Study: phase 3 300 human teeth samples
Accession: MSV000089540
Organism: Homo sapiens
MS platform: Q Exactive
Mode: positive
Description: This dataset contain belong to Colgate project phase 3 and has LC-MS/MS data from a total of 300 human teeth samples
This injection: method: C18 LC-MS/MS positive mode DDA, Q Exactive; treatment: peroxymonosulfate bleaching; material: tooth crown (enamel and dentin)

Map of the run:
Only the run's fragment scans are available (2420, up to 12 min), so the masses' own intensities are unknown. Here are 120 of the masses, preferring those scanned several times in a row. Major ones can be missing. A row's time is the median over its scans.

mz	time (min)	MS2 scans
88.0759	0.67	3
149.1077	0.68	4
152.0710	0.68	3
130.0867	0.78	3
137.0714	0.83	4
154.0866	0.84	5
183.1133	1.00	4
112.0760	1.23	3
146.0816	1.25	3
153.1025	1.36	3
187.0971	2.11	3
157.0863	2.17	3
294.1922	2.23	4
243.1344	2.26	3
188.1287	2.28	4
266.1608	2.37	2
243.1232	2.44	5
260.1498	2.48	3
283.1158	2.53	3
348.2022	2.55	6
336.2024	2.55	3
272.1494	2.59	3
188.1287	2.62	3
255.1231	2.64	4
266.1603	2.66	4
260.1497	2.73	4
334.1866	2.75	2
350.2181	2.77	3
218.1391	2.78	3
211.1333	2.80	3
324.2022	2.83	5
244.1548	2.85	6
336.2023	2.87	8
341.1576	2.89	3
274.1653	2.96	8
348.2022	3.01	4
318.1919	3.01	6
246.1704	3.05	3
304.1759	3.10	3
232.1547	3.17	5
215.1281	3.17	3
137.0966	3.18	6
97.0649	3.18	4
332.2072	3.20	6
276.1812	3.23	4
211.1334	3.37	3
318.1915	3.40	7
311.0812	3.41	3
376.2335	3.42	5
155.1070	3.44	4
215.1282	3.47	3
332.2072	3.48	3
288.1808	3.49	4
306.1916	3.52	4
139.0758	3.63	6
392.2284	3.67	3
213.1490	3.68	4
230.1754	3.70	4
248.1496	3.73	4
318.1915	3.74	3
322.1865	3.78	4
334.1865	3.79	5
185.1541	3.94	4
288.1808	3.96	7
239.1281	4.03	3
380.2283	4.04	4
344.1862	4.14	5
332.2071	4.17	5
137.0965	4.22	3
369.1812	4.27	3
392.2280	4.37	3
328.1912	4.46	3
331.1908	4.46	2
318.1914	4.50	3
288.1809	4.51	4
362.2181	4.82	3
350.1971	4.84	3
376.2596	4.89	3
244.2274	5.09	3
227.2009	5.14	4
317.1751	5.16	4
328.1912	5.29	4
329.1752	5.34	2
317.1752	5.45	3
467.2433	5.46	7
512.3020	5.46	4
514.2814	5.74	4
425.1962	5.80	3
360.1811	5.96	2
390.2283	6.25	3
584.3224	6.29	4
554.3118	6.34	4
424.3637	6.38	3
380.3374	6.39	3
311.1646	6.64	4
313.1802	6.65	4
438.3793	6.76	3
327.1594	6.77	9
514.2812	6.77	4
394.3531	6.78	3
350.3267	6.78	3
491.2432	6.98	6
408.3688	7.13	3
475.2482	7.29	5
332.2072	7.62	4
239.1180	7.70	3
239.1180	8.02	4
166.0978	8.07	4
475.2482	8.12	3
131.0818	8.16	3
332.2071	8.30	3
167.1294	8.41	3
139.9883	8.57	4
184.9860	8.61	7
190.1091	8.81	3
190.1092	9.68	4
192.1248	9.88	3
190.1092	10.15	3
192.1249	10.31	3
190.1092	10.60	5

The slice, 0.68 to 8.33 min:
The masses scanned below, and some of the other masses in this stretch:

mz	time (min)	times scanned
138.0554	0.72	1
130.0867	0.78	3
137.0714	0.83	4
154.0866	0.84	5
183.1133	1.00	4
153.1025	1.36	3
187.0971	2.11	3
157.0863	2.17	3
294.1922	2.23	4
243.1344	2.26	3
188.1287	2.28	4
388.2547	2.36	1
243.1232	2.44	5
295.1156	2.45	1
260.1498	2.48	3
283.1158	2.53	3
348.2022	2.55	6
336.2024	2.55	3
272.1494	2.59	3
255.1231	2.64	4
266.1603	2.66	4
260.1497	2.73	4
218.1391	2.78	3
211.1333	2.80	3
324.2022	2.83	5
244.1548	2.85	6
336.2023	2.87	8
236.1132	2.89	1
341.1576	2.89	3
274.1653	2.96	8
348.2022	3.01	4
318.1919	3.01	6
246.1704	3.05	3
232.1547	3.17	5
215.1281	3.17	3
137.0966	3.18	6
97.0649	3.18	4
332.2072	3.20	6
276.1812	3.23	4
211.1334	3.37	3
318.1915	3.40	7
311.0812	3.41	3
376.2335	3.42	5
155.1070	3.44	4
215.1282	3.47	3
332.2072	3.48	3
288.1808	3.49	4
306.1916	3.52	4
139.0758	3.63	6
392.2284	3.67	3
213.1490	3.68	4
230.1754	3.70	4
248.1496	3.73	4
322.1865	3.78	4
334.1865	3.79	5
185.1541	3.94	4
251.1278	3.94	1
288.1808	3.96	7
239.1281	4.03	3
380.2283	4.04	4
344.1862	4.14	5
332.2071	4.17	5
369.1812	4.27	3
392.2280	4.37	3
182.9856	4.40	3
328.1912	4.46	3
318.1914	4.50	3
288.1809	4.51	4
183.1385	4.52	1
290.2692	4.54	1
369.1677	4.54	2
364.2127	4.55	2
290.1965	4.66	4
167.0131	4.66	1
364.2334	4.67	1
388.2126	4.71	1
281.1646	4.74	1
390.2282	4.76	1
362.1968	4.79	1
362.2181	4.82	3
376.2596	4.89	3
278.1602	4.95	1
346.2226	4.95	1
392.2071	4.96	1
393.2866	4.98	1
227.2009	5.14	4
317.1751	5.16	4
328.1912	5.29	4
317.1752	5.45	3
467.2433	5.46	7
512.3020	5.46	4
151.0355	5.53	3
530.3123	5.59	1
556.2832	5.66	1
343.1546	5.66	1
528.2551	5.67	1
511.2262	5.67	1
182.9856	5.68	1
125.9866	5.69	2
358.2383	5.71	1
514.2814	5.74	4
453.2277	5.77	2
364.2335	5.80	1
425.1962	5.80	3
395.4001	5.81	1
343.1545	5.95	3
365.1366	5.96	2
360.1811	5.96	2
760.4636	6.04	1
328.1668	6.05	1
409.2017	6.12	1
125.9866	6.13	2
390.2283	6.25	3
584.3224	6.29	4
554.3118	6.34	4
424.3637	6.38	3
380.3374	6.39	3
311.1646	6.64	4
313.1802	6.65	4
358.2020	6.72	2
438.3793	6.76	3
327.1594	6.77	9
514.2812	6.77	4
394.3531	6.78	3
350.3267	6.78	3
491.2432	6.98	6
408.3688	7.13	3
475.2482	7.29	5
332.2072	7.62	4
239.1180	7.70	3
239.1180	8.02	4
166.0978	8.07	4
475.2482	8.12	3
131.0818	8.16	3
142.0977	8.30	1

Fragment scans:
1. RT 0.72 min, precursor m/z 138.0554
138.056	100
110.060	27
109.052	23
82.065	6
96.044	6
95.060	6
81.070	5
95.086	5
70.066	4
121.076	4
Composition C7H8NO2+; not identified further.
Peak assignments:
  138.056 C7H8NO2+ (precursor)
  110.060 C6H8NO+ (CO lost)
  109.052 C6H7NO+•
  96.044 C5H6NO+ (C2H2O lost)
  82.065 C5H8N+ (C2O2 lost)

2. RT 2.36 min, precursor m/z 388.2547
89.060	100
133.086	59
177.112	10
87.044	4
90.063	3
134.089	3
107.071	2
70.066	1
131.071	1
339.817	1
C16H34O9, seen as [M+NH4]+; assigned to Octaethylene glycol, OCCOCCOCCOCCOCCOCCOCCOCCO. Class: Organooxygen compounds.
Candidates for C16H34O9 [M+NH4]+, with the chance of each:
  Octaethylene glycol, OCCOCCOCCOCCOCCOCCOCCOCCO 0.91
  something else 0.09
Peak assignments:
  177.112 C8H17O4+ from *CCOCCOCCOCCO
  133.086 C6H13O3+ from *CCOCCOCCO
  89.060 C4H9O2+ from *CCOCCO
  87.044 C4H7O2+

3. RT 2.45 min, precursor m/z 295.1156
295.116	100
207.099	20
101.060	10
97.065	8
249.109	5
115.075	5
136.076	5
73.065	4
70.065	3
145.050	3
Best formula C11H14N6O4 as [M+H]+; not identified further.
Peak assignments:
  295.116 C11H15N6O4+ (precursor)
  249.109 C10H13N6O2+ (CH2O2 lost)
  207.099 C8H11N6O+ (C3H4O3 lost)
  145.050 C6H9O4+ (C5H6N6 lost)
  136.076 C8H10NO+ (C3H5N5O3 lost)
  115.075 C6H11O2+ (C5H4N6O2 lost)
  101.060 C5H9O2+ (C6H6N6O2 lost)
  97.065 C6H9O+ (C5H6N6O3 lost)
  73.065 C4H9O+
  70.065 C4H8N+

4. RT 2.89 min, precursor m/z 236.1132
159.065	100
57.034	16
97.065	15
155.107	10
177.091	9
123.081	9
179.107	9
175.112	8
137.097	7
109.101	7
Composition C9H18NO6+; not identified further.
Candidates for C9H14O6 [M+NH4]+, with the chance of each:
  triacetin, CC(=O)OCC(COC(C)=O)OC(C)=O 0.44
  something else 0.56
Peak assignments:
  159.065 C7H11O4+ (C2H7NO2 lost)
  109.101 C8H13+ (CH5NO6 lost)
  97.065 C6H9O+ (C3H9NO5 lost)
  57.034 C3H5O+ (C6H13NO5 lost)

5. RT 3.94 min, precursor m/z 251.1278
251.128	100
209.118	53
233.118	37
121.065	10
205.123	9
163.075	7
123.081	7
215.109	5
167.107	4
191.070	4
Ion C14H19O4+, likely [M+H]+ of C14H18O4; structure open.
Peak assignments:
  251.128 C14H19O4+ (precursor)
  233.118 C14H17O3+ (H2O lost)
  209.118 C12H17O3+ (C2H2O lost)
  205.123 C13H17O2+ (CH2O2 lost)
  167.107 C10H15O2+ (C4H4O2 lost)
  163.075 C10H11O2+ (C4H8O2 lost)
  121.065 C8H9O+ (C6H10O3 lost)

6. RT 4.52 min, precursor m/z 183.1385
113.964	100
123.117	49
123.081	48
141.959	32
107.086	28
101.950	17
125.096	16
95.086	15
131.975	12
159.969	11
Ion C11H19O2+, likely [M+H]+ of C11H18O2; structure open. Some main peaks are unassigned, so the spectrum may be mixed.

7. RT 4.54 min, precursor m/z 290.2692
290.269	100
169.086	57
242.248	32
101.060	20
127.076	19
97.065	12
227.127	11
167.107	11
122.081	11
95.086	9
Ion C16H36NO3+, likely [M+H]+ of C16H35NO3; structure open.
Candidates for C16H35NO3 [M+H]+, with the chance of each:
  N,N-bis(2-hydroxyethyl)dodecan-1-amine oxide, CCCCCCCCCCCC[N+]([O-])(CCO)CCO 0.21
  something else 0.79
Peak assignments:
  290.269 C16H36NO3+ (precursor)
  242.248 C15H32NO+ (CH4O2 lost)
  127.076 C7H11O2+
  122.081 C4H12NO3+ (C12H24 lost)
  101.060 C5H9O2+
  97.065 C6H9O+
  95.086 C7H11+

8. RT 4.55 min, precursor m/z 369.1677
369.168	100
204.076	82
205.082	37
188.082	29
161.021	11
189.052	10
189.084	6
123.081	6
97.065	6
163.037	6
Ion C20H26NaO5+, likely [M+Na]+ of C20H26O5; structure open.
Peak assignments:
  369.168 C20H26NaO5+ (precursor)
  204.076 C10H13NaO3+•
  189.052 C9H10NaO3+ (C11H16O2 lost)
  188.082 C10H13NaO2+•
  163.037 C7H8NaO3+
  161.021 C7H6NaO3+
  97.065 C6H9O+

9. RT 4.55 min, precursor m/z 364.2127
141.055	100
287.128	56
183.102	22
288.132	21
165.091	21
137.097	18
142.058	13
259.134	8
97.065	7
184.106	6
Comes out with scan 8, and the two masses fit one molecule, C20H26O5, as [M+Na]+ there and [M+NH4]+ here. So this ion is probably C20H30NO5+.
Peak assignments:
  287.128 C17H19O4+
  259.134 C16H19O3+ (C4H11NO2 lost)
  183.102 C10H15O3+ (C10H15NO2 lost)
  165.091 C10H13O2+ (C10H17NO3 lost)
  141.055 C7H9O3+
  137.097 C9H13O+
  97.065 C6H9O+

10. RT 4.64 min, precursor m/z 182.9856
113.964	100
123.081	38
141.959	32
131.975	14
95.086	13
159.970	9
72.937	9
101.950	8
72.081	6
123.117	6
Likely iron adduct ion: FeC5H7N2O2+.

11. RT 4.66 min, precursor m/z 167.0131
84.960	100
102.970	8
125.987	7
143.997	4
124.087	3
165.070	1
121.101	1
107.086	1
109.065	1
Likely inorganic or metal-containing ion.

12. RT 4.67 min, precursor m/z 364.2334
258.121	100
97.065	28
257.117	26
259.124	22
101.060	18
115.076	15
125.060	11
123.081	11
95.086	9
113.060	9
Ion formula probably C17H34NO7+. Some main peaks are unassigned, so the spectrum may be mixed.

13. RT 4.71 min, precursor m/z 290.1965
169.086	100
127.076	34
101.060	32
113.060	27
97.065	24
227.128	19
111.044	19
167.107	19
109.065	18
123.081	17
Ion C14H28NO5+, likely [M+NH4]+ of C14H24O5; structure open.
Peak assignments:
  227.128 C12H19O4+
  127.076 C7H11O2+ (C7H17NO3 lost)
  113.060 C6H9O2+ (C8H19NO3 lost)
  111.044 C6H7O2+
  109.065 C7H9O+
  101.060 C5H9O2+ (C9H19NO3 lost)
  97.065 C6H9O+ (C8H19NO4 lost)

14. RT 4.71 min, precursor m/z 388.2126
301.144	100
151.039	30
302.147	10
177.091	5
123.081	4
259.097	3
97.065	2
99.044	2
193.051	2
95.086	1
Ion formula probably C22H30NO5+.
Peak assignments:
  301.144 C18H21O4+ (C4H9NO lost)
  177.091 C11H13O2+
  151.039 C8H7O3+

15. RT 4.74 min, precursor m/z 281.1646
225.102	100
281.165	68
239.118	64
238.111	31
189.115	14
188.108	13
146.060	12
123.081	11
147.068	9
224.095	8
Ion formula probably C18H21N2O+.
Peak assignments:
  281.165 C18H21N2O+ (precursor)
  239.118 C15H15N2O+ (C3H6 lost)
  238.111 C15H14N2O+•
  225.102 C14H13N2O+ (C4H8 lost)
  189.115 C12H15NO+•
  188.108 C12H14NO+ (C6H7N lost)
  146.060 C9H8NO+ (C9H13N lost)

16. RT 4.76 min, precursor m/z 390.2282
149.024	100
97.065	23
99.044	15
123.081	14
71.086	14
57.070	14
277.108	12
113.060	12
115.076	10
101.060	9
Composition C22H32NO5+; not identified further.
Peak assignments:
  277.108 C15H17O5+ (C7H15N lost)
  149.024 C8H5O3+
  115.076 C6H11O2+
  113.060 C6H9O2+
  101.060 C5H9O2+
  99.044 C5H7O2+
  97.065 C6H9O+
  71.086 C5H11+
  57.070 C4H9+

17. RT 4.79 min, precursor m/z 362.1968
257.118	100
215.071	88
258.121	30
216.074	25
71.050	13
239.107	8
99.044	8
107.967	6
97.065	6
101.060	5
Ion C20H28NO5+, likely [M+NH4]+ of C20H24O5; structure open.
Candidates for C20H24O5 [M+NH4]+, with the chance of each:
  CC(C)=CCC(OC(=O)C(C)C)c1coc(-c2cc(O)ccc2O)c1 0.10
  something else 0.90
Peak assignments:
  257.118 C16H17O3+ (C4H11NO2 lost)
  215.071 C13H11O3+ (C7H17NO2 lost)
  101.060 C5H9O2+
  99.044 C5H7O2+
  97.065 C6H9O+
  71.050 C4H7O+

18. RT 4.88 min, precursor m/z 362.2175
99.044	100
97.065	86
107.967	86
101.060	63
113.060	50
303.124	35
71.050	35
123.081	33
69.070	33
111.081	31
Ion formula probably C17H32NO7+.
Peak assignments:
  113.060 C6H9O2+
  111.081 C7H11O+
  101.060 C5H9O2+
  99.044 C5H7O2+
  97.065 C6H9O+
  71.050 C4H7O+
  69.070 C5H9+

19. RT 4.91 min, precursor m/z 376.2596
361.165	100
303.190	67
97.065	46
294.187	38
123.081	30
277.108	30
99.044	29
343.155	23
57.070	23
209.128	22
Composition C21H34N3O3+; not identified further. This scan alone may not settle the call.

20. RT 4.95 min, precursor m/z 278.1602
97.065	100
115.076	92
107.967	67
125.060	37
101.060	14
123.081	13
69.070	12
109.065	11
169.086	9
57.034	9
Ion C12H24NO6+, likely [M+NH4]+ of C12H20O6; structure open.
Peak assignments:
  169.086 C9H13O3+
  125.060 C7H9O2+
  115.076 C6H11O2+ (C6H13NO4 lost)
  109.065 C7H9O+
  101.060 C5H9O2+ (C7H15NO4 lost)
  97.065 C6H9O+ (C6H15NO5 lost)
  69.070 C5H9+
  57.034 C3H5O+

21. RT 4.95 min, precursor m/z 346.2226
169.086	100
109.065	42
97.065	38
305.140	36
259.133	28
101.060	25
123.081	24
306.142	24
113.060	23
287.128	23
Ion formula probably C17H32NO6+.
Peak assignments:
  169.086 C9H13O3+ (C8H19NO3 lost)
  113.060 C6H9O2+
  109.065 C7H9O+
  101.060 C5H9O2+
  97.065 C6H9O+

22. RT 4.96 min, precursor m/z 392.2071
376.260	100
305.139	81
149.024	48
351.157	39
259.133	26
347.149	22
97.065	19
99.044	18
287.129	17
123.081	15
Ion formula probably C21H30NO6+.
Peak assignments:
  347.149 C19H23O6+ (C2H7N lost)
  305.139 C17H21O5+ (C4H9NO lost)
  287.129 C17H19O4+ (C4H11NO2 lost)
  259.133 C16H19O3+ (C5H11NO3 lost)
  149.024 C8H5O3+
  99.044 C5H7O2+
  97.065 C6H9O+

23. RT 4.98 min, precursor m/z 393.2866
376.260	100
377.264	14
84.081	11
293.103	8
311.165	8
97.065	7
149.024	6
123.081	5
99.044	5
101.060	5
Ion formula probably C21H37N4O3+.
Peak assignments:
  376.260 C21H34N3O3+ (NH3 lost)
  149.024 C8H5O3+
  101.060 C5H9O2+
  99.044 C5H7O2+
  97.065 C6H9O+
  84.081 C5H10N+

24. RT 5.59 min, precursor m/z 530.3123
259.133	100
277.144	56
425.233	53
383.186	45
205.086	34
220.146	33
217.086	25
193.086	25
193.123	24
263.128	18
Ion C30H44NO7+, likely [M+NH4]+ of C30H40O7; structure open.
Peak assignments:
  425.233 C26H33O5+ (C4H11NO2 lost)
  383.186 C23H27O5+ (C7H17NO2 lost)
  277.144 C16H21O4+
  263.128 C15H19O4+
  259.133 C16H19O3+
  220.146 C14H20O2+•
  217.086 C13H13O3+
  205.086 C12H13O3+
  193.123 C12H17O2+
  193.086 C11H13O3+

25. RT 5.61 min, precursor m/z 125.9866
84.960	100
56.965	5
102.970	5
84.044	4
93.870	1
Likely calcium adduct ion: CaC3H4NO2+.

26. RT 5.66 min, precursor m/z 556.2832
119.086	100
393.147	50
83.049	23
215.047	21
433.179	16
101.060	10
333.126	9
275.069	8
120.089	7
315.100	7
By mass alone: 119.086 C9H11+, 101.060 C5H9O2+, 83.049 C5H7O+.

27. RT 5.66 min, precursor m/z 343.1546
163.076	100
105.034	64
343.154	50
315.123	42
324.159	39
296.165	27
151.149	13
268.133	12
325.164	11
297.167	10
[M+H]+ of C20H22O5; probably Di(propylene glycol) dibenzoate, CC(COCC(C)OC(=O)c1ccccc1)OC(=O)c1ccccc1 or a near isomer. This scan alone may not settle the call.
Candidates for C20H22O5 [M+H]+, with the chance of each:
  Di(propylene glycol) dibenzoate, CC(COCC(C)OC(=O)c1ccccc1)OC(=O)c1ccccc1 0.45
  2-(2-benzoyloxypropoxy)propyl benzoate, CC(COC(=O)c1ccccc1)OCC(C)OC(=O)c1ccccc1 0.17
  something else 0.38
Peak assignments:
  343.154 C20H23O5+ (precursor)
  315.123 C18H19O5+ (C2H4 lost)
  163.076 C10H11O2+ (C10H12O3 lost)
  105.034 C7H5O+

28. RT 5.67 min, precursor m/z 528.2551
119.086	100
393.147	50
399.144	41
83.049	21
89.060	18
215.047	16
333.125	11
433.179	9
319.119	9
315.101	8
By mass alone: 119.086 C9H11+, 89.060 C4H9O2+, 83.049 C5H7O+.

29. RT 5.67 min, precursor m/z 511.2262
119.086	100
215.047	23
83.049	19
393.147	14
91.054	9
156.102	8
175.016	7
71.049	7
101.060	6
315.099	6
Ion formula probably C29H36O6P+.
Candidates for C29H35O6P [M+H]+, with the chance of each:
  CC(C)(c1ccccc1)c1ccc(OP2(=O)OCC(CO)(CO)CO2)c(C(C)(C)c2ccccc2)c1 (in silico) 0.10
  something else 0.90
Peak assignments:
  393.147 C20H26O6P+ (C9H10 lost)
  315.099 C14H20O6P+ (C15H16 lost)
  215.047 C9H12O4P+
  175.016 C6H8O4P+
  119.086 C9H11+
  101.060 C5H9O2+
  91.054 C7H7+
  83.049 C5H7O+
  71.049 C4H7O+

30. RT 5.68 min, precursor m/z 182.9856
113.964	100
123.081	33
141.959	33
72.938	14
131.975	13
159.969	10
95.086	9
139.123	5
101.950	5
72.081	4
Likely iron adduct ion: FeC5H7N2O2+.

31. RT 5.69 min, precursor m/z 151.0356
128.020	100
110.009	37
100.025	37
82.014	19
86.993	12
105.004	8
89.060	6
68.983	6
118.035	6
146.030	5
Likely magnesium adduct ion: MgC5H7N2O2+.

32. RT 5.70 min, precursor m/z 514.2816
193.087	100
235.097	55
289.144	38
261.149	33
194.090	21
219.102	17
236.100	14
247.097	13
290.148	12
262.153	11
Ion formula probably C29H40NO7+.
Peak assignments:
  289.144 C17H21O4+
  261.149 C16H21O3+
  247.097 C14H15O4+
  235.097 C13H15O4+
  219.102 C13H15O3+
  193.087 C11H13O3+

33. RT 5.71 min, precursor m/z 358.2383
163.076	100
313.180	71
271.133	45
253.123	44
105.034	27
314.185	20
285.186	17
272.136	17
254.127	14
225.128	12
Ion formula probably C22H32NO3+.
Peak assignments:
  313.180 C20H25O3+ (C2H7N lost)
  285.186 C19H25O2+ (C3H7NO lost)
  271.133 C17H19O3+ (C5H13N lost)
  225.128 C16H17O+ (C6H15NO2 lost)
  163.076 C10H11O2+ (C12H21NO lost)
  105.034 C7H5O+

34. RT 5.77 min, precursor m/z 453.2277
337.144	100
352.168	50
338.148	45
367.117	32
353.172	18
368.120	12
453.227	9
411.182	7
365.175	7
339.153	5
Ion C27H33O6+, likely [M+H]+ of C27H32O6; structure open.
Peak assignments:
  453.227 C27H33O6+ (precursor)
  411.182 C24H27O6+ (C3H6 lost)
  367.117 C21H19O6+ (C6H14 lost)
  365.175 C23H25O4+ (C4H8O2 lost)
  352.168 C22H24O4+•
  337.144 C21H21O4+ (C6H12O2 lost)

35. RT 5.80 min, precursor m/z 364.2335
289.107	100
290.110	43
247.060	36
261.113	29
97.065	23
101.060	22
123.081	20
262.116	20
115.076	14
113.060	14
Ion formula probably C17H34NO7+. This scan alone may not settle the call. Some main peaks are unassigned, so the spectrum may be mixed.

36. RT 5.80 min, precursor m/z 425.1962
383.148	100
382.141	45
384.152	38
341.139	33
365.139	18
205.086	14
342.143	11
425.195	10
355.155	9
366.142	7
Ion formula probably C25H29O6+. This ion alone may not settle the call.

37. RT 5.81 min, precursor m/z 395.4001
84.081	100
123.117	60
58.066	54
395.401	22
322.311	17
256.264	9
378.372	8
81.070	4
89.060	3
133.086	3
[M+H]+ of C25H50N2O; probably N-(2,2,6,6-tetramethylpiperidin-4-yl)hexadecanamide, CCCCCCCCCCCCCCCC(=O)NC1CC(C)(C)NC(C)(C)C1 or a near isomer. Class: Fatty Acyls.
Peak assignments:
  395.401 C25H51N2O+ (precursor)
  322.311 C21H40NO+ (C4H11N lost)
  256.264 C16H34NO+ (C9H17N lost)
  123.117 C9H15+
  84.081 C5H10N+
  81.070 C6H9+
  58.066 C3H8N+

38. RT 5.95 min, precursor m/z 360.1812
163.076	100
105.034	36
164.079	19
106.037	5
[M+NH4]+ of C20H22O5; best candidate, uncertain: Di(propylene glycol) dibenzoate, CC(COCC(C)OC(=O)c1ccccc1)OC(=O)c1ccccc1. Class: Benzene and substituted derivatives.
Candidates for C20H22O5 [M+NH4]+, with the chance of each:
  Di(propylene glycol) dibenzoate, CC(COCC(C)OC(=O)c1ccccc1)OC(=O)c1ccccc1 0.63
  2-(2-benzoyloxypropoxy)propyl benzoate, CC(COC(=O)c1ccccc1)OCC(C)OC(=O)c1ccccc1 0.14
  2-(1-benzoyloxypropan-2-yloxy)propyl benzoate, CC(COC(=O)c1ccccc1)OC(C)COC(=O)c1ccccc1 0.06
  3-(3-benzoyloxypropoxy)propyl benzoate, O=C(OCCCOCCCOC(=O)c1ccccc1)c1ccccc1 0.04
  something else 0.13
Peak assignments:
  163.076 C10H11O2+ (C10H15NO3 lost)
  105.034 C7H5O+

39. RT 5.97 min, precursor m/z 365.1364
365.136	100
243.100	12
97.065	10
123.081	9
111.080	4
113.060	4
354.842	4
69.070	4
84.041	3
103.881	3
Appears at about the same time as scan 38, and together they fit one molecule, C20H22O5, as [M+NH4]+ there and [M+Na]+ here. So this ion is probably C20H22NaO5+.
Candidates for C20H22O5 [M+Na]+, with the chance of each:
  CCOc1cc2c(cc1OCC)C(c1ccc(OC)cc1)OC(=O)C2 0.05
  2-(3,4-dipropoxybenzoyl)benzoic acid, CCCOc1ccc(C(=O)c2ccccc2C(=O)O)cc1OCCC 0.04
  CCOC(=O)Cc1ccc(-c2ccc(C(O)C(=O)OCC)cc2)cc1 (in silico) 0.03
  something else 0.88
Peak assignments:
  365.136 C20H22NaO5+ (precursor)
  243.100 C13H16NaO3+ (C7H6O2 lost)
  113.060 C6H9O2+
  111.080 C7H11O+
  97.065 C6H9O+
  69.070 C5H9+

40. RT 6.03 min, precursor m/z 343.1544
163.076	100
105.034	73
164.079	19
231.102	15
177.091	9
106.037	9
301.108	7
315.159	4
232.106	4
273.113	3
[M+H]+ of C20H22O5; best candidate, uncertain: Di(propylene glycol) dibenzoate, CC(COCC(C)OC(=O)c1ccccc1)OC(=O)c1ccccc1. Class: Benzene and substituted derivatives.
Candidates for C20H22O5 [M+H]+, with the chance of each:
  Di(propylene glycol) dibenzoate, CC(COCC(C)OC(=O)c1ccccc1)OC(=O)c1ccccc1 0.59
  2-(2-benzoyloxypropoxy)propyl benzoate, CC(COC(=O)c1ccccc1)OCC(C)OC(=O)c1ccccc1 0.11
  3-(3-benzoyloxypropoxy)propyl benzoate, O=C(OCCCOCCCOC(=O)c1ccccc1)c1ccccc1 0.10
  2-(1-benzoyloxypropan-2-yloxy)propyl benzoate, CC(COC(=O)c1ccccc1)OC(C)COC(=O)c1ccccc1 0.09
  something else 0.11
Peak assignments:
  315.159 C19H23O4+ (CO lost)
  301.108 C17H17O5+ (C3H6 lost)
  231.102 C14H15O3+ (C6H8O2 lost)
  177.091 C11H13O2+ (C9H10O3 lost)
  163.076 C10H11O2+ (C10H12O3 lost)
  105.034 C7H5O+

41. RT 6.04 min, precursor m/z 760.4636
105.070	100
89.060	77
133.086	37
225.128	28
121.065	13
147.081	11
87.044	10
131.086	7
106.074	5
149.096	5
By mass alone: 133.086 C6H13O3+, 131.086 C10H11+, 121.065 C8H9O+, 105.070 C8H9+, 89.060 C4H9O2+, 87.044 C4H7O2+.

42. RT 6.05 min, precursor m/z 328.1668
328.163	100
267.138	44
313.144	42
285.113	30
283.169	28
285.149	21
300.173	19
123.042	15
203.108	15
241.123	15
Neutral losses: CO to 300.173.

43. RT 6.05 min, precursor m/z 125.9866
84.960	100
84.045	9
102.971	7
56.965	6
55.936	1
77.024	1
Likely calcium adduct ion: CaC3H4NO2+.

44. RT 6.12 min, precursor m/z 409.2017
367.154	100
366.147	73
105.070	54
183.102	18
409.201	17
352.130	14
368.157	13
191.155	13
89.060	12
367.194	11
Ion formula probably C25H29O5+.
Candidates for C25H28O5 [M+H]+, with the chance of each:
  CCCc1cc2c(=O)c(-c3ccc4c(c3)OCCO4)c(CC)oc2cc1OC(C)C 0.18
  CCCc1cc2c(=O)c(-c3ccc4c(c3)OCO4)c(CCC)oc2cc1OC(C)C 0.06
  CCCc1oc2cc(OC(C)C)c(CC)cc2c(=O)c1-c1ccc2c(c1)OCCO2 0.06
  something else 0.70
Peak assignments:
  409.201 C25H29O5+ (precursor)
  367.154 C22H23O5+ (C3H6 lost)
  366.147 C22H22O5+•
  352.130 C21H20O5+•
  183.102 C10H15O3+
  105.070 C8H9+

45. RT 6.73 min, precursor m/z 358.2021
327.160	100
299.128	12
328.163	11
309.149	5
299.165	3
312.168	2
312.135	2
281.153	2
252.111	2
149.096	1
Ion formula probably C21H28NO4+.
Peak assignments:
  327.160 C20H23O4+ (CH5N lost)
  309.149 C20H21O3+
  299.128 C18H19O4+ (C3H9N lost)

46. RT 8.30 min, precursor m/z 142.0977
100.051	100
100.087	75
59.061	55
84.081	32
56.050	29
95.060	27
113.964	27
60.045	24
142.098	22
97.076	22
Composition C6H12N3O+; not identified further.
Peak assignments:
  142.098 C6H12N3O+ (precursor)
  100.087 C4H10N3+ (C2H2O lost)
  100.051 C3H6N3O+ (C3H6 lost)
  97.076 C5H9N2+ (CH3NO lost)
  95.060 C5H7N2+ (CH5NO lost)
  84.081 C5H10N+ (CH2N2O lost)
  60.045 C2H6NO+ (C4H6N2 lost)
  59.061 C2H7N2+ (C4H5NO lost)
  56.050 C3H6N+ (C3H6N2O lost)

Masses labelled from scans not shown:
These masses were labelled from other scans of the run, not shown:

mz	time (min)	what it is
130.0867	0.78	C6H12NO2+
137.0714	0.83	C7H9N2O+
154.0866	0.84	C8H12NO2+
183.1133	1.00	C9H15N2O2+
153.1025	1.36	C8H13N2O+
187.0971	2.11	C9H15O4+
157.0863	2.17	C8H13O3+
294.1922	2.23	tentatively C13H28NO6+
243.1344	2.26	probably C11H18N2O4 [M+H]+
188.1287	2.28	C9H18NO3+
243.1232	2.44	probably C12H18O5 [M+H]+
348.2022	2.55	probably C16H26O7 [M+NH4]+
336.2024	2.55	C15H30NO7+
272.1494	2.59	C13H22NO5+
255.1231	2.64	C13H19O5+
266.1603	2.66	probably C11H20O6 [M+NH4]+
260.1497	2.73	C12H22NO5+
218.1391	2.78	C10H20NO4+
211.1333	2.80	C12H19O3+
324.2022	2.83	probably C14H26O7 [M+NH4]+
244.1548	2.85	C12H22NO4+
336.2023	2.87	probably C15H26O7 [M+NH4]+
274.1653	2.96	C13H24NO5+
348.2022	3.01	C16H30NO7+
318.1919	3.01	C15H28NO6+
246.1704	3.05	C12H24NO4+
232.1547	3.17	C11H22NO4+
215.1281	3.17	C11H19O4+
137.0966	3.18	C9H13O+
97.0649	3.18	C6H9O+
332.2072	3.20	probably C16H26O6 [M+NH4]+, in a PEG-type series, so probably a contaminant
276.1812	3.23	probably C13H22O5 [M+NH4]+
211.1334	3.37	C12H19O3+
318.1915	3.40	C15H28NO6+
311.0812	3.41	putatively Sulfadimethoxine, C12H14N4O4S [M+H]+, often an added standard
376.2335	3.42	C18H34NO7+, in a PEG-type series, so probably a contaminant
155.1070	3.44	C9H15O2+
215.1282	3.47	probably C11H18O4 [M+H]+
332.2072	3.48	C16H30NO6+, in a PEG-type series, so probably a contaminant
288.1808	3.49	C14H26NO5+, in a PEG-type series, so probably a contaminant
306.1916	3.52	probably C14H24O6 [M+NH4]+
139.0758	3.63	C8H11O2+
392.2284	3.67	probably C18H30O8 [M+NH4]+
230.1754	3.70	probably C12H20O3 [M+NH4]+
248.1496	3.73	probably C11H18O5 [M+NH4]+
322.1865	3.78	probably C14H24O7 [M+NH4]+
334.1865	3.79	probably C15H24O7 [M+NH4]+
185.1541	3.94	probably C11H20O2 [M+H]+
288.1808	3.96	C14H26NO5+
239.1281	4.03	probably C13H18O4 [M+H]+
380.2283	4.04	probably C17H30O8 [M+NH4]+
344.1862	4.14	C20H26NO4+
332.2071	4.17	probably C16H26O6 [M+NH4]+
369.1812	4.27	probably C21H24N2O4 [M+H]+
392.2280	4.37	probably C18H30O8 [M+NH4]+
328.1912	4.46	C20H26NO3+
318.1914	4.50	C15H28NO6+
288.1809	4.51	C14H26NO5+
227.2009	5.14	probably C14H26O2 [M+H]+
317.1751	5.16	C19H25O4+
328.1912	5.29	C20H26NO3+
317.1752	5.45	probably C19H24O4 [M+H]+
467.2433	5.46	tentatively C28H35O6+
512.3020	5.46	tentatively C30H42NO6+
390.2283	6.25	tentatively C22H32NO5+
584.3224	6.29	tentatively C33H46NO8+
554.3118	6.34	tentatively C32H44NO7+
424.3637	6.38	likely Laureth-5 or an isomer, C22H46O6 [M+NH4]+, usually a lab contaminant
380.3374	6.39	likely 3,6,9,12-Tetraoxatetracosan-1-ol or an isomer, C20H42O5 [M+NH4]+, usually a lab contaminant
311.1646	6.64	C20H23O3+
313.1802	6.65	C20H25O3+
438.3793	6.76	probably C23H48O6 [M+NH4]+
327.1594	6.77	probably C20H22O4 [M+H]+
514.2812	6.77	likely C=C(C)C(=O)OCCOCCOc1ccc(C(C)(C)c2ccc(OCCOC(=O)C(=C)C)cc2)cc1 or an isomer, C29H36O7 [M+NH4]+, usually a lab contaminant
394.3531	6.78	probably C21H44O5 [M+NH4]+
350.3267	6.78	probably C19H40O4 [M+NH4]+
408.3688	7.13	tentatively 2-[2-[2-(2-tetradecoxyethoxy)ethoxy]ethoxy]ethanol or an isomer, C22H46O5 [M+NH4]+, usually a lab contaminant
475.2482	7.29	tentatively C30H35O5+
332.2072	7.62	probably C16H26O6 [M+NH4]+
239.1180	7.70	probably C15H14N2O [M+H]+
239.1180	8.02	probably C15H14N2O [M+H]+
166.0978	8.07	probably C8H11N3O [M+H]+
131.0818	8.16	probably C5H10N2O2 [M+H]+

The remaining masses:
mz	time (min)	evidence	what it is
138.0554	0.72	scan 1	C7H8NO2+
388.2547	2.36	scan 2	Octaethylene glycol, C16H34O9 [M+NH4]+, usually a lab contaminant
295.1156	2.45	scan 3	probably C11H14N6O4 [M+H]+
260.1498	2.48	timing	probably [M+NH4]+ of the molecule that gives 243.1232 (C12H18O5)
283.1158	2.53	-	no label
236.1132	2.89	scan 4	C9H18NO6+
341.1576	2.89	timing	probably [M+Na]+ of the molecule that gives 336.2023 (C15H26O7)
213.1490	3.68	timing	probably [M+H]+ of the molecule that gives 230.1754 (C12H20O3)
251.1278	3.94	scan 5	probably C14H18O4 [M+H]+
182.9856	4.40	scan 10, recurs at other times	probably an iron adduct ion (perhaps background, or a peak's tail)
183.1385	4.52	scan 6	probably C11H18O2 [M+H]+ (the spectrum may be mixed)
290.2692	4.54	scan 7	probably C16H35NO3 [M+H]+
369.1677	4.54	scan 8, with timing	probably [M+Na]+ of the molecule that gives 364.2127 (C20H26O5)
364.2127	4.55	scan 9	probably C20H26O5 [M+NH4]+
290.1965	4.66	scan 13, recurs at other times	probably C14H24O5 [M+NH4]+ (perhaps background, or a peak's tail)
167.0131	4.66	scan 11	probably an inorganic or metal-containing ion
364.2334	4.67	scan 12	tentatively C17H34NO7+ (the spectrum may be mixed)
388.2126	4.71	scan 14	tentatively C22H30NO5+
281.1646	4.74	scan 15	tentatively C18H21N2O+
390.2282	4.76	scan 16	C22H32NO5+
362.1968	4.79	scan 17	probably C20H24O5 [M+NH4]+
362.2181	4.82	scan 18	tentatively C17H32NO7+
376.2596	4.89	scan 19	probably C21H34N3O3+
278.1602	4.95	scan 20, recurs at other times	probably C12H20O6 [M+NH4]+ (perhaps background, or a peak's tail)
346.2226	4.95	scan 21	tentatively C17H32NO6+
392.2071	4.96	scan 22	tentatively C21H30NO6+
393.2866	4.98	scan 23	tentatively C21H37N4O3+
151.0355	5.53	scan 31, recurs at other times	probably a magnesium adduct ion (perhaps background, or a peak's tail)
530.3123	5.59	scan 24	probably C30H40O7 [M+NH4]+
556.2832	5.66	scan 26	no label
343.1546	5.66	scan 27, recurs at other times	likely Di(propylene glycol) dibenzoate or an isomer, C20H22O5 [M+H]+, usually a lab contaminant (perhaps background, or a peak's tail)
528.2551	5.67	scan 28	no label
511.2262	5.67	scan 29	tentatively C29H36O6P+
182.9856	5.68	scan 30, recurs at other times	probably an iron adduct ion (perhaps background, or a peak's tail)
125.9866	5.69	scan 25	probably a calcium adduct ion
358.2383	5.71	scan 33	tentatively C22H32NO3+
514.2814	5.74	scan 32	tentatively C29H40NO7+
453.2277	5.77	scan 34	probably C27H32O6 [M+H]+
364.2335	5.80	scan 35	tentatively C17H34NO7+ (the spectrum may be mixed)
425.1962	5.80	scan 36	tentatively C25H29O6+
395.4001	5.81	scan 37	likely N-(2,2,6,6-tetramethylpiperidin-4-yl)hexadecanamide or an isomer, C25H50N2O [M+H]+, usually a lab contaminant
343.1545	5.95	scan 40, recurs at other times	tentatively Di(propylene glycol) dibenzoate, C20H22O5 [M+H]+, usually a lab contaminant (perhaps background, or a peak's tail)
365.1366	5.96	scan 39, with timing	probably [M+Na]+ of the molecule that gives 360.1811 (tentatively Di(propylene glycol) dibenzoate), usually a lab contaminant
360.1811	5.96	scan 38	tentatively Di(propylene glycol) dibenzoate, C20H22O5 [M+NH4]+, usually a lab contaminant
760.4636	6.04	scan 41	no label
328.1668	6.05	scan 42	no label
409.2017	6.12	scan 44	tentatively C25H29O5+
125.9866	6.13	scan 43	probably a calcium adduct ion
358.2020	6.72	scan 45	tentatively C21H28NO4+
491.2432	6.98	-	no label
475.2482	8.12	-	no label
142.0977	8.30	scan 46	C6H12N3O+

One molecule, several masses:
- At 2.44 min, 2 masses probably come from one molecule, C12H18O5: 243.1232 [M+H]+ and 260.1498 [M+NH4]+.
- At 2.87 min, 2 masses probably come from one molecule, C15H26O7: 336.2023 [M+NH4]+ and 341.1576 [M+Na]+.
- At 3.70 min, 2 masses probably come from one molecule, C12H20O3: 230.1754 [M+NH4]+ and 213.1490 [M+H]+.
- At 4.55 min, 2 masses probably come from one molecule, C20H26O5: 364.2127 [M+NH4]+ and 369.1677 [M+Na]+.
- At 5.96 min, 2 masses probably come from one molecule, tentatively Di(propylene glycol) dibenzoate (C20H22O5), usually a lab contaminant: 360.1811 [M+NH4]+ and 365.1366 [M+Na]+.